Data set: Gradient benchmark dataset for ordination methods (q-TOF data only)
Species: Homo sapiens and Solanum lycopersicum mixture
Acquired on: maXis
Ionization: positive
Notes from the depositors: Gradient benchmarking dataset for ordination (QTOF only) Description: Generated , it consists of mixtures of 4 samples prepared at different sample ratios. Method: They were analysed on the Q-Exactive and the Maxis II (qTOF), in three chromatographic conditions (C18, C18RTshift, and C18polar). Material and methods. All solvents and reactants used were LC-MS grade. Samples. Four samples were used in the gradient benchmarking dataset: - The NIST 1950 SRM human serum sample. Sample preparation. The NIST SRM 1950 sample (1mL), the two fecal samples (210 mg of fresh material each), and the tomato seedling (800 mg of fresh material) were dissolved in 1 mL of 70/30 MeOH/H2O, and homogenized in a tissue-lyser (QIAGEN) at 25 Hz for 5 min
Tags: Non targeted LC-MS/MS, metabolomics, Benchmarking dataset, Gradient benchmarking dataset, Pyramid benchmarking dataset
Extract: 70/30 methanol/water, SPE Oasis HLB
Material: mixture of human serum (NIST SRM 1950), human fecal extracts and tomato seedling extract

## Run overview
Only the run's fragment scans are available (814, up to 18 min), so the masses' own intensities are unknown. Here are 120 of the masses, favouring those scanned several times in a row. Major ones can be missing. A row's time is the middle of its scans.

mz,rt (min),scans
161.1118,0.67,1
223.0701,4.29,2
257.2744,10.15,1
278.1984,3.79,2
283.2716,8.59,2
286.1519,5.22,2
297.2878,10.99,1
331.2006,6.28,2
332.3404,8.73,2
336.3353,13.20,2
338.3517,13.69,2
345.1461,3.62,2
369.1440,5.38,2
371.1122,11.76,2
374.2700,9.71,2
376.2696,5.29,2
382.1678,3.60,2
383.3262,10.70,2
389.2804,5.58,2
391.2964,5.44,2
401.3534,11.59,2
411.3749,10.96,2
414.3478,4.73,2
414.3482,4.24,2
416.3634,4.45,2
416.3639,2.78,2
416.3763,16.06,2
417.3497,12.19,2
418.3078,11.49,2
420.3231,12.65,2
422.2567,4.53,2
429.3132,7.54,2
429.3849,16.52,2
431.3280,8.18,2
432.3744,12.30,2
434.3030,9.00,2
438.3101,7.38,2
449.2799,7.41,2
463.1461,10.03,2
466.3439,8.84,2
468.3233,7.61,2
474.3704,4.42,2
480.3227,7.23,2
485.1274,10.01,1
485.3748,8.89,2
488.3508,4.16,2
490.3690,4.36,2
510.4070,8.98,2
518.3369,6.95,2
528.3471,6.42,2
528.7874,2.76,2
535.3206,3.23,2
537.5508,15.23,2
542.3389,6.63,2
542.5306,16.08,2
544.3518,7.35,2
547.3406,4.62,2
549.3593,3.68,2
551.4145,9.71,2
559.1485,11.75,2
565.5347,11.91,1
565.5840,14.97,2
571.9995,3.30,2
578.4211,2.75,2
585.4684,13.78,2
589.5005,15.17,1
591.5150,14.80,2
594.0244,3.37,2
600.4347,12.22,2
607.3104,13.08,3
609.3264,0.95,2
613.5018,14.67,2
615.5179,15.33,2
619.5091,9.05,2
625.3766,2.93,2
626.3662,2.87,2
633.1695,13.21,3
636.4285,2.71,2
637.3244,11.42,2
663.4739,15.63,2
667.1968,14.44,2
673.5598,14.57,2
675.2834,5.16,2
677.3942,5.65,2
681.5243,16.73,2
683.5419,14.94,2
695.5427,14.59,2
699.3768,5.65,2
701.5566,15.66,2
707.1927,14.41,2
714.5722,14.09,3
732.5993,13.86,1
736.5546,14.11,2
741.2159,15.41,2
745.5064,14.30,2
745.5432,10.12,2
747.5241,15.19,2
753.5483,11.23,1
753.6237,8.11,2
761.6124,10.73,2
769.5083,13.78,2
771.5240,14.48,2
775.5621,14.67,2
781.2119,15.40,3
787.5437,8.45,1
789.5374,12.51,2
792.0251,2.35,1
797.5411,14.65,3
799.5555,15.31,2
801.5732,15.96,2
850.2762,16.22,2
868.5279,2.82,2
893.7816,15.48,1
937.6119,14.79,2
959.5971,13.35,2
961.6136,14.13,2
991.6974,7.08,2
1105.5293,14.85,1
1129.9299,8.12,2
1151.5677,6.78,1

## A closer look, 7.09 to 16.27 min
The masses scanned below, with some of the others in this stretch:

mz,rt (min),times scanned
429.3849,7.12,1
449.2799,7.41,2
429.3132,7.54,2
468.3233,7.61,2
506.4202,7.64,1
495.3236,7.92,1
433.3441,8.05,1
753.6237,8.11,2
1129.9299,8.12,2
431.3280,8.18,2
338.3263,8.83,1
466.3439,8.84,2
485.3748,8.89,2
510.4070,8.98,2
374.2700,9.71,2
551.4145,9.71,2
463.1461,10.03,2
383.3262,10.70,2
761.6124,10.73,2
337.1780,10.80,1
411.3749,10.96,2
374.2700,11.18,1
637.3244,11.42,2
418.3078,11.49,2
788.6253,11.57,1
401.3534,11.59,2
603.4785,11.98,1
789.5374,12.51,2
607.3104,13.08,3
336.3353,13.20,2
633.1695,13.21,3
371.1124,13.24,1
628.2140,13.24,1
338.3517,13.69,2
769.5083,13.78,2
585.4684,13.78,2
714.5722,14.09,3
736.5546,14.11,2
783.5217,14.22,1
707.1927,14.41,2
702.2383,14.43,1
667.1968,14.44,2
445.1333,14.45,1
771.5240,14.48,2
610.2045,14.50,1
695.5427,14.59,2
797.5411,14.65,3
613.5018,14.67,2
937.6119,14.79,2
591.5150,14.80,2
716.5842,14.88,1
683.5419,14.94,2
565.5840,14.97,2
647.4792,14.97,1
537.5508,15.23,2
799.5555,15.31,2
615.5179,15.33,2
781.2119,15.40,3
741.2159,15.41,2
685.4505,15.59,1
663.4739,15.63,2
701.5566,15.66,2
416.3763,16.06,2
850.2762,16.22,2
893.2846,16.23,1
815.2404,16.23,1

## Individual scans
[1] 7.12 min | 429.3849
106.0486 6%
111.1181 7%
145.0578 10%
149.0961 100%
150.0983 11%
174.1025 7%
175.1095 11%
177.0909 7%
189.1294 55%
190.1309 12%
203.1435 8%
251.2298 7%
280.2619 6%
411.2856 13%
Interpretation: Best ion formula, uncertain: C28H49N2O+. Confidence 0.65.
Peak assignments:
280.2619 C18H34NO+
203.1435 C14H19O+
189.1294 C13H17O+
149.0961 C10H13O+
111.1181 C8H15+

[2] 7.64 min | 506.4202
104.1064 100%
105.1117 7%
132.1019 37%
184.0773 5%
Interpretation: Best ion formula, uncertain: C31H56NO4+. Another ion of the same compound would help confirm this. Confidence 0.58.
Peak assignments:
184.0773 C12H10NO+
132.1019 C6H14NO2+
104.1064 C5H14NO+

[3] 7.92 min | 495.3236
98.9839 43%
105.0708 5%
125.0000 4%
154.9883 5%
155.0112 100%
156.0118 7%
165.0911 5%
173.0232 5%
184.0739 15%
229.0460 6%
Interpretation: Best ion formula, uncertain: C30H48KO3+. Another ion of the same compound would help confirm this. Confidence 0.60.
Peak assignments:
165.0911 C10H13O2+
125.0000 C4H6KO2+
105.0708 C8H9+
98.9839 C2H4KO2+

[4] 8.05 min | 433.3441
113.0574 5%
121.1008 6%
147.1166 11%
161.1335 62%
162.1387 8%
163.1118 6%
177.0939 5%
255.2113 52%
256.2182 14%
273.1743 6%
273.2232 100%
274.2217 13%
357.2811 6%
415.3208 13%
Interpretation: Best ion formula, uncertain: C29H46NaO+. Another ion of the same compound would help confirm this. Confidence 0.70.
Peak assignments:
273.2232 C19H29O+
255.2113 C19H27+
163.1118 C11H15O+
161.1335 C12H17+
147.1166 C11H15+
121.1008 C9H13+

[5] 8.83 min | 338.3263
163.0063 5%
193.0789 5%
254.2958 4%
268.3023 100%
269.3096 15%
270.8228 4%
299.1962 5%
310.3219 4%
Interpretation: Best ion formula, uncertain: C19H40N5+. Confidence 0.78.

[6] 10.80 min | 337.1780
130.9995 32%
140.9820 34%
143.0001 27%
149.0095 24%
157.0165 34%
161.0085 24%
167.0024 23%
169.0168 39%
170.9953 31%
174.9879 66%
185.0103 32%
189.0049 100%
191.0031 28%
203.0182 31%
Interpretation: Likely metal adduct ion. A better scan would help confirm this. Confidence 0.65.

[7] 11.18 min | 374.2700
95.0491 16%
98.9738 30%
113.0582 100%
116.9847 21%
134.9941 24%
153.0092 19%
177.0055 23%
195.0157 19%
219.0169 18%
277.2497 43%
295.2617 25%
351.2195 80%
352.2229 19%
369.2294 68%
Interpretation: Ion formula C23H36NO3+; adduct and structure open. Another ion of the same compound would help confirm this. Some main peaks are unassigned, so the spectrum may be mixed.

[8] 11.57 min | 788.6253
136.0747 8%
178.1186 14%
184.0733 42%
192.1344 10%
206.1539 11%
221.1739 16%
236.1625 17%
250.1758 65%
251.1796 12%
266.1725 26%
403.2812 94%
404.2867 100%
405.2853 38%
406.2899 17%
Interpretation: Probably PC 36:1, C44H86NO8P, as [M+H]+. Confidence 0.74.
Peak assignments:
403.2812 C25H39O4+
236.1625 C14H22NO2+
221.1739 C11H25O4+
206.1539 C13H20NO+
184.0733 C5H15NO4P+
136.0747 C8H10NO+

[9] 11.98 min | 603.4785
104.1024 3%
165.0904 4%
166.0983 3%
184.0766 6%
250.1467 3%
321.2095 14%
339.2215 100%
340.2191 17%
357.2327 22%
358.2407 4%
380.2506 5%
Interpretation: Best ion formula, uncertain: C36H68KO4+. Another ion of the same compound would help confirm this. Some main peaks are unassigned, so the spectrum may be mixed.

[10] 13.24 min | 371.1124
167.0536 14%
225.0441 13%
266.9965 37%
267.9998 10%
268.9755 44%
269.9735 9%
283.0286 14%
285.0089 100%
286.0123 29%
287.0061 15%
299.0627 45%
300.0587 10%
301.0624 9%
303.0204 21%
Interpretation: Likely siloxane background ion. Confidence 0.95.

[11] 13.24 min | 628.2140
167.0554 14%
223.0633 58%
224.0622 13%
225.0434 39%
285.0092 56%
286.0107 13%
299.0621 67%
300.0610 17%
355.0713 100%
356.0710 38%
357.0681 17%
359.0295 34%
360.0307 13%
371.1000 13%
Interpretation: Likely siloxane background ion. Confidence 0.95.

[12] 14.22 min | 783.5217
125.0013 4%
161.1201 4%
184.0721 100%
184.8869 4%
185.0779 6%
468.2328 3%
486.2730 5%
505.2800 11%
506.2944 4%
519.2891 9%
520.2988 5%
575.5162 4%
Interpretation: A weak lead: PC 34:6;O, C42H72NO9P, [M+NH4]+. A better scan would help confirm this. Confidence 0.63.
Peak assignments:
520.2988 C25H47NO8P+
184.0721 C5H15NO4P+
125.0013 C2H6O4P+

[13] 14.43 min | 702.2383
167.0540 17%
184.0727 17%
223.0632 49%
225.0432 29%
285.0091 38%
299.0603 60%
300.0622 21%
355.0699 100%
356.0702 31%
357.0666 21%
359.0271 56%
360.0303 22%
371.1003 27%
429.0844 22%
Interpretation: Likely siloxane background ion. Confidence 0.95.

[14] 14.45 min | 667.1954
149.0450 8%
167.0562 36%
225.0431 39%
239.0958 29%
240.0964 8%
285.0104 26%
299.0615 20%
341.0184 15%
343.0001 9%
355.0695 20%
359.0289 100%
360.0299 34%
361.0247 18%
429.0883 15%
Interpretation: Likely siloxane background ion. Confidence 0.95.

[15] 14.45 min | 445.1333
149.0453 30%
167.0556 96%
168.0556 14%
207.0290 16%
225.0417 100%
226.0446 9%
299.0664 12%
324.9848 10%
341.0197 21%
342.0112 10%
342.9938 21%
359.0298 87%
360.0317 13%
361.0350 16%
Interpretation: Likely siloxane background ion. Confidence 0.95.

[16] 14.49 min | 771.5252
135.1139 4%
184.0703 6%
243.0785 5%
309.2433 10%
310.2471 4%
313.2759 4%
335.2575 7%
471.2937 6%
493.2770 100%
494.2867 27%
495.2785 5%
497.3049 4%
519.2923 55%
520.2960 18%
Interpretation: Best ion formula, uncertain: C44H77NaO7P+. Another ion of the same compound would help confirm this.

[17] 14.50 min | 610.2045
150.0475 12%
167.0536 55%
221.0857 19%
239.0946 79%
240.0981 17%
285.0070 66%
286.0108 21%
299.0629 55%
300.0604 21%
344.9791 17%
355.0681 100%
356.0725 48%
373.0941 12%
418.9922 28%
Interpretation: Likely siloxane background ion. Confidence 0.95.

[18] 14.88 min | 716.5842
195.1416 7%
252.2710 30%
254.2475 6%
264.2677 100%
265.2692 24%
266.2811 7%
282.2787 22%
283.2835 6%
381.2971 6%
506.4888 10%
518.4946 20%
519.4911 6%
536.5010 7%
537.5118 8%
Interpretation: Best ion formula, uncertain: C44H78NO6+. Another ion of the same compound would help confirm this. Confidence 0.66.
Peak assignments:
536.5010 C34H66NO3+
519.4911 C38H63+
518.4946 C34H64NO2+
506.4888 C33H64NO2+
381.2971 C23H41O4+
282.2787 C18H36NO+
266.2811 C18H36N+
264.2677 C18H34N+
254.2475 C16H32NO+
252.2710 C17H34N+

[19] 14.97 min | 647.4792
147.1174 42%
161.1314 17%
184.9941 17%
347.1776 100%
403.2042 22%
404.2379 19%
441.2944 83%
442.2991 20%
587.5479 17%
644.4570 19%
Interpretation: Best ion formula, uncertain: C37H68NaO7+. A better scan would help confirm this.

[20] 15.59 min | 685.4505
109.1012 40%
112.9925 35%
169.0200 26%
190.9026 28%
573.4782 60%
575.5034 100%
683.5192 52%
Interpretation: Best ion formula, uncertain: C37H66O9P+. A better scan would help confirm this.

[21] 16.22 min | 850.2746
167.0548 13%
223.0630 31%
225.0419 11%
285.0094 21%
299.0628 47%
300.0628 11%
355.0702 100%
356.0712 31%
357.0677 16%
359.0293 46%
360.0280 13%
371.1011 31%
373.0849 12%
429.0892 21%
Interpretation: Likely siloxane background ion. Confidence 0.95.

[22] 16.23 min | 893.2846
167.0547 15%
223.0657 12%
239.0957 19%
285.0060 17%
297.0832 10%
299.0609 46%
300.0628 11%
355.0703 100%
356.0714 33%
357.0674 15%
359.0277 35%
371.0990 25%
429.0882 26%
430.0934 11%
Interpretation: Likely siloxane background ion. Confidence 0.95.

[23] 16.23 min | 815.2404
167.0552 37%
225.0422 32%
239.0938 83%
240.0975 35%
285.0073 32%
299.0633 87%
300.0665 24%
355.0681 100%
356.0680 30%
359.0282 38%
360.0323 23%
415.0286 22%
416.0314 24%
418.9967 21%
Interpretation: Likely siloxane background ion. Confidence 0.95.

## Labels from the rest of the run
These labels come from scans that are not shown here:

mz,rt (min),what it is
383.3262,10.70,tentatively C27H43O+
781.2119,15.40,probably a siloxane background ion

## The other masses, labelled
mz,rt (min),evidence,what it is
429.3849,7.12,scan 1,tentatively C28H49N2O+
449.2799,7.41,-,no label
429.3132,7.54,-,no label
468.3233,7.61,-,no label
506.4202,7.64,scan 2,tentatively C31H56NO4+
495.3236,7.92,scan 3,tentatively C30H48KO3+
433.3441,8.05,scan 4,tentatively C29H46NaO+
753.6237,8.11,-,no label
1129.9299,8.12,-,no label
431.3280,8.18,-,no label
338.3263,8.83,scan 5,tentatively C19H40N5+
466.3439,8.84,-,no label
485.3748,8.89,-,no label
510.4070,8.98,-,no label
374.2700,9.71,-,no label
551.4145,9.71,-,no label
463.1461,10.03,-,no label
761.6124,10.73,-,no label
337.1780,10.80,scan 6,probably a metal adduct ion
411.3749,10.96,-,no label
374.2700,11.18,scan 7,probably C23H36NO3+ (the spectrum may be mixed)
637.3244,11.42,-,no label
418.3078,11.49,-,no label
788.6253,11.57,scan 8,"likely PC 36:1, C44H86NO8P [M+H]+"
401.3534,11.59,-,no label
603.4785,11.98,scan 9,tentatively C36H68KO4+ (the spectrum may be mixed)
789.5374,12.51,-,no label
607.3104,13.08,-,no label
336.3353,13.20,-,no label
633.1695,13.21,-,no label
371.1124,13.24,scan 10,probably a siloxane background ion
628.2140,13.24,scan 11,probably a siloxane background ion
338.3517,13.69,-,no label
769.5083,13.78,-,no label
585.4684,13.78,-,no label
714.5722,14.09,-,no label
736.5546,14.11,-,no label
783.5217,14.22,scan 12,"tentatively PC 34:6;O, C42H72NO9P [M+NH4]+"
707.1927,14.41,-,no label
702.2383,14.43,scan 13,probably a siloxane background ion
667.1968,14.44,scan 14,probably a siloxane background ion
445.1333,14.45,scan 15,probably a siloxane background ion
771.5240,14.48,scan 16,tentatively C44H77NaO7P+
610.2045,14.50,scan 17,probably a siloxane background ion
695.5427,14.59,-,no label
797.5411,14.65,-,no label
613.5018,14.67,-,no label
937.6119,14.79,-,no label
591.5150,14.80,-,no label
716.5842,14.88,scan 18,tentatively C44H78NO6+
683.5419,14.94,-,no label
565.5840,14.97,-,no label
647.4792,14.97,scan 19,tentatively C37H68NaO7+
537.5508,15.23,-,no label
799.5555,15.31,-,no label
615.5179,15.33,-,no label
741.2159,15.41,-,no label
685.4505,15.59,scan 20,tentatively C37H66O9P+
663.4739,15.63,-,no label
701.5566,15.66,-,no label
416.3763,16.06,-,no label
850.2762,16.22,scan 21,probably a siloxane background ion
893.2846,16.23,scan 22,probably a siloxane background ion
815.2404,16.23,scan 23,probably a siloxane background ion